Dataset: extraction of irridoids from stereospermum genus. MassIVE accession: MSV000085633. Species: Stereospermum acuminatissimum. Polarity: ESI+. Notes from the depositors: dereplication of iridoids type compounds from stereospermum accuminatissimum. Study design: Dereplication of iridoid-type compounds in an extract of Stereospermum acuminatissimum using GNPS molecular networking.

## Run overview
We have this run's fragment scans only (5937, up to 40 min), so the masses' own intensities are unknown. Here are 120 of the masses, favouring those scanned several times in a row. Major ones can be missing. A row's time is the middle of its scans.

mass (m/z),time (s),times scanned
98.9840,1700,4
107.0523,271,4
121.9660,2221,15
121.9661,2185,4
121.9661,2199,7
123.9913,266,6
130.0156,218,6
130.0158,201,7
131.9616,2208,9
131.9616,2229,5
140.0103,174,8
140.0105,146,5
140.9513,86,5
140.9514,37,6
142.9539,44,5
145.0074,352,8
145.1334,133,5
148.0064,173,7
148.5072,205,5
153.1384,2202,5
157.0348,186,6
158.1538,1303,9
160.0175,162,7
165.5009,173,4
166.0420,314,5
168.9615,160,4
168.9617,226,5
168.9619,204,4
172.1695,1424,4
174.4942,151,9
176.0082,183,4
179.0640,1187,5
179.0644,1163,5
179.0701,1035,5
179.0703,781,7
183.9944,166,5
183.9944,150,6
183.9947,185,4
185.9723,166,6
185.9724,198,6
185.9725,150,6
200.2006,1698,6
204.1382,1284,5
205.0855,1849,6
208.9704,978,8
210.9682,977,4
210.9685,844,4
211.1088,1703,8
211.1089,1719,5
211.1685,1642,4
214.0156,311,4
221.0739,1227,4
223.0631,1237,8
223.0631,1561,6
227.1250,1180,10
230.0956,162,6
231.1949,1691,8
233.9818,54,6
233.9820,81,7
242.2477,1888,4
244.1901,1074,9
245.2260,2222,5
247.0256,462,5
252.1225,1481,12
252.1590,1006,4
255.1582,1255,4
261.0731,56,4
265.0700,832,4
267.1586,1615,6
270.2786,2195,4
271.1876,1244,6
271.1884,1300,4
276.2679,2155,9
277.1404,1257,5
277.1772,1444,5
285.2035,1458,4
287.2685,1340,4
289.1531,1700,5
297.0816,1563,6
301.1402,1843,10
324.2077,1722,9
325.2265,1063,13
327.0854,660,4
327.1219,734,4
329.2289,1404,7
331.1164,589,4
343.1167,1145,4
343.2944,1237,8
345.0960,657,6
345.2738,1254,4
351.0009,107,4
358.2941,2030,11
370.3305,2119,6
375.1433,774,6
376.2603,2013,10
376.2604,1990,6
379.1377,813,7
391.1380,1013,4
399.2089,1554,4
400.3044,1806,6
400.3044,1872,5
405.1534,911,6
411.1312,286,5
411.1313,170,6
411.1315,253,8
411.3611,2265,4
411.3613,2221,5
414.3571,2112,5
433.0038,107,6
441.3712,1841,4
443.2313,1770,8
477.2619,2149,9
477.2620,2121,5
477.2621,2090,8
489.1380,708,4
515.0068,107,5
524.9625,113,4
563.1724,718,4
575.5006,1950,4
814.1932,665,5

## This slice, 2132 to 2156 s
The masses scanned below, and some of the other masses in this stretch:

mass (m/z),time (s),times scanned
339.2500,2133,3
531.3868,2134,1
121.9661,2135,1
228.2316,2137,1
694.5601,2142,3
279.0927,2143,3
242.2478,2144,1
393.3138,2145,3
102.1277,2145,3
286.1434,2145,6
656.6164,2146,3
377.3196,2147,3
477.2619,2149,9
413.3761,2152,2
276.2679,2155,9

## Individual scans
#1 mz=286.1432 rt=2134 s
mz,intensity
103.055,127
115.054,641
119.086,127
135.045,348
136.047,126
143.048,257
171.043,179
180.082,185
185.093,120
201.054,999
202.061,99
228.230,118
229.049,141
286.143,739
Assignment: Tentatively Piperine, O=C(C=CC=Cc1ccc2c(c1)OCO2)N1CCCCC1 (C17H19NO3, [M+H]+). Class: Benzodioxoles.
Peaks:
  286.143 C17H20NO3+ (precursor)
  201.054 C12H9O3+ (loss of C5H11N)
  180.082 C13H10N+ (loss of C4H10O3)
  135.045 C8H7O2+ (loss of C9H13NO)
  119.086 C9H11+ (loss of C8H9NO3)
  115.054 C9H7+ (loss of C8H13NO3)
  103.055 C8H7+ (loss of C9H13NO3)
Possible structures for C17H19NO3 [M+H]+ (probability):
  Piperine, O=C(C=CC=Cc1ccc2c(c1)OCO2)N1CCCCC1 (0.56)
  none of these (0.44)

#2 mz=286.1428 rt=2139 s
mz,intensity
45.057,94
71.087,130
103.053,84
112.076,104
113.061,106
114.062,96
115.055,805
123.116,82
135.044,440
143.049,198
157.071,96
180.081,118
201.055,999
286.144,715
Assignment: Tentatively Piperine, O=C(C=CC=Cc1ccc2c(c1)OCO2)N1CCCCC1 (C17H19NO3, [M+H]+). Class: Benzodioxoles.
Peaks:
  286.144 C17H20NO3+ (precursor)
  201.055 C12H9O3+ (loss of C5H11N)
  180.081 C13H10N+ (loss of C4H10O3)
  143.049 C10H7O+ (loss of C7H13NO2)
  135.044 C8H7O2+ (loss of C9H13NO)
  123.116 C9H15+ (loss of C8H5NO3)
  115.055 C9H7+ (loss of C8H13NO3)
  113.061 C6H9O2+ (loss of C11H11NO)
  112.076 C6H10NO+ (loss of C11H10O2)
Possible structures for C17H19NO3 [M+H]+ (probability):
  Piperine, O=C(C=CC=Cc1ccc2c(c1)OCO2)N1CCCCC1 (0.56)
  O=C(C=CC=CC1=CC2=CCOC2=CO1)N1CCCCC1 (0.03)
  none of these (0.41)

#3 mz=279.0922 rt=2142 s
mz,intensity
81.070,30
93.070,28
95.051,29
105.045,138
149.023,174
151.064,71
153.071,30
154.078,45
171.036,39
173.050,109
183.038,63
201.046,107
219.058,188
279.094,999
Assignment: The ion is C18H16OP+.

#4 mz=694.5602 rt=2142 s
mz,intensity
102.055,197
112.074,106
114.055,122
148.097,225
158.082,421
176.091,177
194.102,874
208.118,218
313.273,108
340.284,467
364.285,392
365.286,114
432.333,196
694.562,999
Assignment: Low-mass fragments fit 158.082 C7H12NO3+, 148.097 C6H14NO3+, 114.055 C5H8NO2+, 102.055 C4H8NO2+. No formula scored well. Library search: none.

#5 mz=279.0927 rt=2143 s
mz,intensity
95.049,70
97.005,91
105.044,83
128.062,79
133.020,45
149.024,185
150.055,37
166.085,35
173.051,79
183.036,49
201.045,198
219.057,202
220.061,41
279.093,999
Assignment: The ion is C18H16OP+.

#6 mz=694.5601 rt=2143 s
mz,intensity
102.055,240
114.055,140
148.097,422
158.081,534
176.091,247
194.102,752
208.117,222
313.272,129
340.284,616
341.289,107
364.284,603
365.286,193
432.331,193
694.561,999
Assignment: Low-mass fragments fit 158.081 C7H12NO3+, 148.097 C6H14NO3+, 114.055 C5H8NO2+, 102.055 C4H8NO2+. No formula scored well. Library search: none.

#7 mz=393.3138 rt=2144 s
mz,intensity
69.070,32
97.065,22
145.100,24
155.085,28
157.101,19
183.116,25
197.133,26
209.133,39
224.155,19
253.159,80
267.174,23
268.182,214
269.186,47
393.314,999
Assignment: Tentative composition C28H41O+. This scan alone may not settle the call.
Peaks:
  393.314 C28H41O+ (precursor)
  268.182 C19H24O+•
  267.174 C19H23O+ (loss of C9H18)
  253.159 C18H21O+ (loss of C10H20)
  209.133 C16H17+ (loss of C12H24O)
  197.133 C15H17+ (loss of C13H24O)
  157.101 C12H13+
  155.085 C12H11+
  145.100 C11H13+
  97.065 C6H9O+
  69.070 C5H9+
Possible structures for C28H40O [M+H]+ (probability):
  Ergosta-4,6,8(14),22-tetraen-3-one, CC(C)C(C)C=CC(C)C1CCC2=C3C=CC4=CC(=O)CCC4(C)C3CCC21C (0.33)
  none of these (0.67)

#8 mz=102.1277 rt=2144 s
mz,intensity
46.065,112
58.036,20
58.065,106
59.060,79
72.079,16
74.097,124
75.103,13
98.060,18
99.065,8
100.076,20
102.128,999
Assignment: Tentative composition C6H16N+. This spectrum alone may not be enough to confirm it.
Peaks:
  102.128 C6H16N+ (precursor)
  74.097 C4H12N+ (loss of C2H4)
  58.065 C3H8N+ (loss of C3H8)
  46.065 C2H8N+ (loss of C4H8)
Possible structures for C6H15N [M+H]+ (probability):
  Triethylamine, CCN(CC)CC (0.44)
  none of these (0.56)

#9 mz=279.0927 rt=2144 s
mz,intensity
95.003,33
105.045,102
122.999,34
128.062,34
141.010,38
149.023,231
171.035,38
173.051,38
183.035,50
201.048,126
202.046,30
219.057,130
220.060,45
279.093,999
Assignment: Tentative composition C18H16OP+.

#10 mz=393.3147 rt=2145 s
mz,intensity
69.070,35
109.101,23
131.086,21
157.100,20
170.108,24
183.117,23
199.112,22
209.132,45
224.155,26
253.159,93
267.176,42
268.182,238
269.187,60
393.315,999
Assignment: Tentative composition C28H41O+. This scan alone may not settle the call.
Peaks:
  393.315 C28H41O+ (precursor)
  268.182 C19H24O+•
  253.159 C18H21O+ (loss of C10H20)
  224.155 C17H20+•
  209.132 C16H17+ (loss of C12H24O)
  199.112 C14H15O+ (loss of C14H26)
  183.117 C14H15+
  157.100 C12H13+
  131.086 C10H11+
  109.101 C8H13+
  69.070 C5H9+
Possible structures for C28H40O [M+H]+ (probability):
  Ergosta-4,6,8(14),22-tetraen-3-one, CC(C)C(C)C=CC(C)C1CCC2=C3C=CC4=CC(=O)CCC4(C)C3CCC21C (0.33)
  none of these (0.67)

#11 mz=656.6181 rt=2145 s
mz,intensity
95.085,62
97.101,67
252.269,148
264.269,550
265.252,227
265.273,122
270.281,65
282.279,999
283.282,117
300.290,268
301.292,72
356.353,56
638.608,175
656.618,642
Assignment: The ion is C40H82NO5+.
Peaks:
  656.618 C40H82NO5+ (precursor)
  638.608 C40H80NO4+ (loss of H2O)
  356.353 C22H46NO2+
  300.290 C18H38NO2+
  282.279 C18H36NO+
  265.252 C18H33O+
  264.269 C18H34N+
  252.269 C17H34N+
  97.101 C7H13+
  95.085 C7H11+

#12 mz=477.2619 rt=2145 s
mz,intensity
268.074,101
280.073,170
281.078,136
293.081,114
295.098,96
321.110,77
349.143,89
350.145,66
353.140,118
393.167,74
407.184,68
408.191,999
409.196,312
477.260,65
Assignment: Likely formula C30H36O5 ([M+H]+, ion C30H37O5+).

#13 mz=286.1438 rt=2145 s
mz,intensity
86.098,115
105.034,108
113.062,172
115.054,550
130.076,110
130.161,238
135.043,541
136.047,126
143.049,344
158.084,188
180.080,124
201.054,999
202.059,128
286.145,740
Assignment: Tentatively Piperine, O=C(C=CC=Cc1ccc2c(c1)OCO2)N1CCCCC1 (C17H19NO3, [M+H]+). Class: Benzodioxoles.
Peaks:
  286.145 C17H20NO3+ (precursor)
  201.054 C12H9O3+ (loss of C5H11N)
  180.080 C13H10N+ (loss of C4H10O3)
  143.049 C10H7O+ (loss of C7H13NO2)
  135.043 C8H7O2+ (loss of C9H13NO)
  115.054 C9H7+ (loss of C8H13NO3)
  105.034 C7H5O+ (loss of C10H15NO2)
Possible structures for C17H19NO3 [M+H]+ (probability):
  Piperine, O=C(C=CC=Cc1ccc2c(c1)OCO2)N1CCCCC1 (0.56)
  none of these (0.44)

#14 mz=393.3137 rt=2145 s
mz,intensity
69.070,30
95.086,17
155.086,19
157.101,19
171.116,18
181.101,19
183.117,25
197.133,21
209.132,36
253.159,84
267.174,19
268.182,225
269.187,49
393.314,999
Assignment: Likely formula C28H40O ([M+H]+, ion C28H41O+).
Peaks:
  393.314 C28H41O+ (precursor)
  268.182 C19H24O+•
  267.174 C19H23O+ (loss of C9H18)
  253.159 C18H21O+ (loss of C10H20)
  209.132 C16H17+ (loss of C12H24O)
  197.133 C15H17+ (loss of C13H24O)
  183.117 C14H15+
  181.101 C14H13+
  171.116 C13H15+
  157.101 C12H13+
  155.086 C12H11+
  95.086 C7H11+
  69.070 C5H9+
Possible structures for C28H40O [M+H]+ (probability):
  Ergosta-4,6,8(14),22-tetraen-3-one, CC(C)C(C)C=CC(C)C1CCC2=C3C=CC4=CC(=O)CCC4(C)C3CCC21C (0.23)
  none of these (0.77)

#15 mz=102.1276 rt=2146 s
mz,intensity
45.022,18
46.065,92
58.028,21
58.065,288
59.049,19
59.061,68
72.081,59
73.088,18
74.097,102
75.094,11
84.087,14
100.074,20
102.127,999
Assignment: Likely formula C6H15N ([M+H]+, ion C6H16N+).
Peaks:
  102.127 C6H16N+ (precursor)
  74.097 C4H12N+ (loss of C2H4)
  72.081 C4H10N+ (loss of C2H6)
  58.065 C3H8N+ (loss of C3H8)
  46.065 C2H8N+ (loss of C4H8)
Possible structures for C6H15N [M+H]+ (probability):
  Triethylamine, CCN(CC)CC (0.54)
  none of these (0.46)

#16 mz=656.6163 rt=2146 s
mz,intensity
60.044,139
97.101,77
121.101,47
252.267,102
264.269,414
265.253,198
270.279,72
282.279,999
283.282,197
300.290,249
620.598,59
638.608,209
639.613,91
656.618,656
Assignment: Likely formula C40H81NO5 ([M+H]+, ion C40H82NO5+). Class: Sphingolipids.
Peaks:
  656.618 C40H82NO5+ (precursor)
  638.608 C40H80NO4+ (loss of H2O)
  620.598 C40H78NO3+ (loss of 2 H2O)
  300.290 C18H38NO2+
  282.279 C18H36NO+
  270.279 C17H36NO+
  265.253 C18H33O+
  264.269 C18H34N+
  121.101 C9H13+
  97.101 C7H13+
  60.044 C2H6NO+

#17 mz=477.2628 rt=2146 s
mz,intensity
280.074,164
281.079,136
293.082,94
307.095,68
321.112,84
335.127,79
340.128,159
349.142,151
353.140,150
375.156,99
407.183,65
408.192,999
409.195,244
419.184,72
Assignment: Likely formula C30H36O5 ([M+H]+, ion C30H37O5+).
Peaks:
  408.192 C25H28O5+•
  349.142 C22H21O4+ (loss of C8H16O)
  335.127 C21H19O4+ (loss of C9H18O)
  321.112 C20H17O4+ (loss of C10H20O)
  293.082 C18H13O4+ (loss of C12H24O)
  280.074 C17H12O4+•

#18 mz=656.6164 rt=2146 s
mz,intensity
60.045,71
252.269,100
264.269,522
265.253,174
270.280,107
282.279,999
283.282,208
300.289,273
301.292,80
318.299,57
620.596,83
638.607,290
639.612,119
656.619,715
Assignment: Likely formula C40H81NO5 ([M+H]+, ion C40H82NO5+). Class: Sphingolipids.
Peaks:
  656.619 C40H82NO5+ (precursor)
  638.607 C40H80NO4+ (loss of H2O)
  620.596 C40H78NO3+ (loss of 2 H2O)
  318.299 C18H40NO3+
  300.289 C18H38NO2+
  282.279 C18H36NO+
  265.253 C18H33O+
  264.269 C18H34N+
  252.269 C17H34N+
  60.045 C2H6NO+

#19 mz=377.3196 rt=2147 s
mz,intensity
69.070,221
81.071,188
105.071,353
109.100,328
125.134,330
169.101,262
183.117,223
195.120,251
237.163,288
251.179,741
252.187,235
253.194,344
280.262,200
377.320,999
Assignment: Tentative composition C28H41+.
Peaks:
  377.320 C28H41+ (precursor)
  253.194 C19H25+ (loss of C9H16)
  252.187 C19H24+•
  251.179 C19H23+ (loss of C9H18)
  183.117 C14H15+ (loss of C14H26)
  169.101 C13H13+
  105.071 C8H9+
  81.071 C6H9+
  69.070 C5H9+
Possible structures for C28H44O2 [M+H-2H2O]+ (probability):
  5,6-Epoxyergosterol, CC(C)C(C)C=CC(C)C1CCC2C3=CC4OC45CC(O)CCC5(C)C3CCC21C (0.12)
  1alpha-hydroxyvitamin D2, C=C1C(=CC=C2CCCC3(C)C2CCC3C(C)C=CC(C)C(C)C)CC(O)CC1O (0.10)
  none of these (0.78)

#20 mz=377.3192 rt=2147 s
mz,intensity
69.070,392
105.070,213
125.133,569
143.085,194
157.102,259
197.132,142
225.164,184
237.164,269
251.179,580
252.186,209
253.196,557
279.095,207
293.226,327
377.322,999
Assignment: Tentative composition C28H41+.
Peaks:
  377.322 C28H41+ (precursor)
  293.226 C22H29+ (loss of C6H12)
  253.196 C19H25+ (loss of C9H16)
  251.179 C19H23+ (loss of C9H18)
  237.164 C18H21+ (loss of C10H20)
  225.164 C17H21+ (loss of C11H20)
  197.132 C15H17+ (loss of C13H24)
  157.102 C12H13+
  143.085 C11H11+
  125.133 C9H17+
  105.070 C8H9+
  69.070 C5H9+

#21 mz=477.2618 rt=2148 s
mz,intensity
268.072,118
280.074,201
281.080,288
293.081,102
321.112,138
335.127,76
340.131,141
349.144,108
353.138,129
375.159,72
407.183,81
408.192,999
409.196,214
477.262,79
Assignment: Likely formula C30H36O5 ([M+H]+, ion C30H37O5+).
Peaks:
  477.262 C30H37O5+ (precursor)
  408.192 C25H28O5+•
  375.159 C24H23O4+ (loss of C6H14O)
  353.138 C21H21O5+ (loss of C9H16)
  349.144 C22H21O4+ (loss of C8H16O)
  340.131 C20H20O5+•
  335.127 C21H19O4+ (loss of C9H18O)
  321.112 C20H17O4+ (loss of C10H20O)
  293.081 C18H13O4+ (loss of C12H24O)
  280.074 C17H12O4+•
  268.072 C16H12O4+•

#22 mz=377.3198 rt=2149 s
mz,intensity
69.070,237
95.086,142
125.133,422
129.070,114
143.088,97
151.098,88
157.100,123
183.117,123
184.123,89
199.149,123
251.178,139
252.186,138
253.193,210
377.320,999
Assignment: Tentative composition C28H41+. This scan alone may not settle the call.

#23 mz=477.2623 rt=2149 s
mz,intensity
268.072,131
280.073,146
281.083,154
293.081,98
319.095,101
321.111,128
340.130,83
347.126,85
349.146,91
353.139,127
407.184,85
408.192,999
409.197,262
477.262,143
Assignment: Likely formula C30H36O5 ([M+H]+, ion C30H37O5+).
Peaks:
  477.262 C30H37O5+ (precursor)
  408.192 C25H28O5+•
  407.184 C25H27O5+ (loss of C5H10)
  353.139 C21H21O5+ (loss of C9H16)
  321.111 C20H17O4+ (loss of C10H20O)
  293.081 C18H13O4+ (loss of C12H24O)
  280.073 C17H12O4+•

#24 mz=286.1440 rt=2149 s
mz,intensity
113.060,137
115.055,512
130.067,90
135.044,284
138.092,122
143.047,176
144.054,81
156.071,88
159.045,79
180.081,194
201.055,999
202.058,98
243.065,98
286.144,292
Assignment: Tentatively Piperine, O=C(C=CC=Cc1ccc2c(c1)OCO2)N1CCCCC1 (C17H19NO3, [M+H]+). This scan alone may not settle the call.
Peaks:
  286.144 C17H20NO3+ (precursor)
  201.055 C12H9O3+ (loss of C5H11N)
  180.081 C13H10N+ (loss of C4H10O3)
  159.045 C10H7O2+ (loss of C7H13NO)
  138.092 C8H12NO+ (loss of C9H8O2)
  135.044 C8H7O2+ (loss of C9H13NO)
  115.055 C9H7+ (loss of C8H13NO3)
  113.060 C6H9O2+ (loss of C11H11NO)
Possible structures for C17H19NO3 [M+H]+ (probability):
  Piperine, O=C(C=CC=Cc1ccc2c(c1)OCO2)N1CCCCC1 (0.52)
  O=C(C=CC=CC1=CC2=CCOC2=CO1)N1CCCCC1 (0.03)
  none of these (0.45)

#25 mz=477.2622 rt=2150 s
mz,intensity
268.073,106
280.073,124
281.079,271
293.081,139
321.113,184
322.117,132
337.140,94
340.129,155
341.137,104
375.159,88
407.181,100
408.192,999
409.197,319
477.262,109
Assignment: Likely formula C30H36O5 ([M+H]+, ion C30H37O5+).
Peaks:
  477.262 C30H37O5+ (precursor)
  408.192 C25H28O5+•
  375.159 C24H23O4+ (loss of C6H14O)
  341.137 C20H21O5+ (loss of C10H16)
  321.113 C20H17O4+ (loss of C10H20O)
  293.081 C18H13O4+ (loss of C12H24O)
  280.073 C17H12O4+•
  268.073 C16H12O4+•

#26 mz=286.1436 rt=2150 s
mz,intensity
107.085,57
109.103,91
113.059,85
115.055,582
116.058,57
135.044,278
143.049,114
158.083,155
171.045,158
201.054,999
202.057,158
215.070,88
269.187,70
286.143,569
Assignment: The ion is C17H20NO3+.
Peaks:
  286.143 C17H20NO3+ (precursor)
  215.070 C13H11O3+ (loss of C4H9N)
  201.054 C12H9O3+ (loss of C5H11N)
  171.045 C11H7O2+ (loss of C6H13NO)
  143.049 C10H7O+ (loss of C7H13NO2)
  135.044 C8H7O2+ (loss of C9H13NO)
  115.055 C9H7+ (loss of C8H13NO3)
  113.059 C6H9O2+ (loss of C11H11NO)
  107.085 C8H11+ (loss of C9H9NO3)

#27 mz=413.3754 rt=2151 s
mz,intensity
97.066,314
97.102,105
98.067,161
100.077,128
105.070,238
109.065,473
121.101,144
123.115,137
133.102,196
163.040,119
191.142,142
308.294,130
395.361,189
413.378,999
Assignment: The ion is C29H49O+. This scan alone may not settle the call.

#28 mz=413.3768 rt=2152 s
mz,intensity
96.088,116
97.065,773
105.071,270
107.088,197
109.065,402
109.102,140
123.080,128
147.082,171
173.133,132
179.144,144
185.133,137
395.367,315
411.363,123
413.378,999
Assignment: The ion is C29H49O+. Class: Steroids and steroid derivatives.
Peaks:
  413.378 C29H49O+ (precursor)
  395.367 C29H47+ (loss of H2O)
  185.133 C14H17+
  179.144 C12H19O+
  173.133 C13H17+
  123.080 C8H11O+
  109.102 C8H13+
  109.065 C7H9O+
  105.071 C8H9+
  97.065 C6H9O+
Possible structures for C29H48O [M+H]+ (probability):
  CC(C)C(C)CCC(C)C1CCC2C3C(C)CC4=CC(=O)CCC4(C)C3CCC12C (0.09)
  CC(C)CCCC(C)C1CCC2C3C(CCC12C)C1(C)CCC(=O)C=C1CC3(C)C (0.08)
  none of these (0.83)

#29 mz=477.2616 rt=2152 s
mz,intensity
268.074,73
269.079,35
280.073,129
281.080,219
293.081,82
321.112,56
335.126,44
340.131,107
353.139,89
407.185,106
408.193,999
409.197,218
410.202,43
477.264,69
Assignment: Likely formula C30H36O5 ([M+H]+, ion C30H37O5+).
Peaks:
  477.264 C30H37O5+ (precursor)
  408.193 C25H28O5+•
  407.185 C25H27O5+ (loss of C5H10)
  353.139 C21H21O5+ (loss of C9H16)
  340.131 C20H20O5+•
  321.112 C20H17O4+ (loss of C10H20O)
  293.081 C18H13O4+ (loss of C12H24O)
  281.080 C17H13O4+ (loss of C13H24O)
  280.073 C17H12O4+•

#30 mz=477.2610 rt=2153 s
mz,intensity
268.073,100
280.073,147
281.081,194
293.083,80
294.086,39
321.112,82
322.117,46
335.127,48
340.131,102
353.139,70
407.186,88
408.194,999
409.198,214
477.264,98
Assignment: Likely formula C30H36O5 ([M+H]+, ion C30H37O5+).
Peaks:
  477.264 C30H37O5+ (precursor)
  408.194 C25H28O5+•
  407.186 C25H27O5+ (loss of C5H10)
  353.139 C21H21O5+ (loss of C9H16)
  340.131 C20H20O5+•
  335.127 C21H19O4+ (loss of C9H18O)
  321.112 C20H17O4+ (loss of C10H20O)
  281.081 C17H13O4+ (loss of C13H24O)
  280.073 C17H12O4+•
  268.073 C16H12O4+•

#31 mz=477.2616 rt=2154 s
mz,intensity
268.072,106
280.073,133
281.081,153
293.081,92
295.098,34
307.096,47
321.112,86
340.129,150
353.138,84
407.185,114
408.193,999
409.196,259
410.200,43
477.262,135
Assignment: Likely formula C30H36O5 ([M+H]+, ion C30H37O5+).
Peaks:
  477.262 C30H37O5+ (precursor)
  408.193 C25H28O5+•
  407.185 C25H27O5+ (loss of C5H10)
  353.138 C21H21O5+ (loss of C9H16)
  321.112 C20H17O4+ (loss of C10H20O)
  307.096 C19H15O4+ (loss of C11H22O)
  293.081 C18H13O4+ (loss of C12H24O)
  281.081 C17H13O4+ (loss of C13H24O)
  280.073 C17H12O4+•
  268.072 C16H12O4+•

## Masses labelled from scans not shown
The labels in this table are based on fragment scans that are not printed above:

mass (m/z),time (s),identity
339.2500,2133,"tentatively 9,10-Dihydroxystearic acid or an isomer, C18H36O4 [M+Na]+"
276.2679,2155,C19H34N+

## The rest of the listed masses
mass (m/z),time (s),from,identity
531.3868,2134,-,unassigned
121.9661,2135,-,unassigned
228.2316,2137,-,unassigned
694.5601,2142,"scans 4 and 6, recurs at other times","unassigned (perhaps background, or a peak's tail)"
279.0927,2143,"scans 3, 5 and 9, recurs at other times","probably C18H16OP+ (perhaps background, or a peak's tail)"
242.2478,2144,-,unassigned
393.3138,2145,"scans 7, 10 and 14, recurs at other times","probably C28H40O [M+H]+ (perhaps background, or a peak's tail)"
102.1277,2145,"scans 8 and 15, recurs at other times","probably C6H15N [M+H]+ (perhaps background, or a peak's tail)"
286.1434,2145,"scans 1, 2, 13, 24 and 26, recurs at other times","tentatively Piperine, C17H19NO3 [M+H]+ (perhaps background, or a peak's tail)"
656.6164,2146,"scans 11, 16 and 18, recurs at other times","probably C40H81NO5 [M+H]+ (perhaps background, or a peak's tail)"
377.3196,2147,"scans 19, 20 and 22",tentatively C28H41+
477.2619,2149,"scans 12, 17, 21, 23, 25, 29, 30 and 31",probably C30H36O5 [M+H]+
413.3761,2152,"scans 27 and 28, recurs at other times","probably C29H49O+ (perhaps background, or a peak's tail)"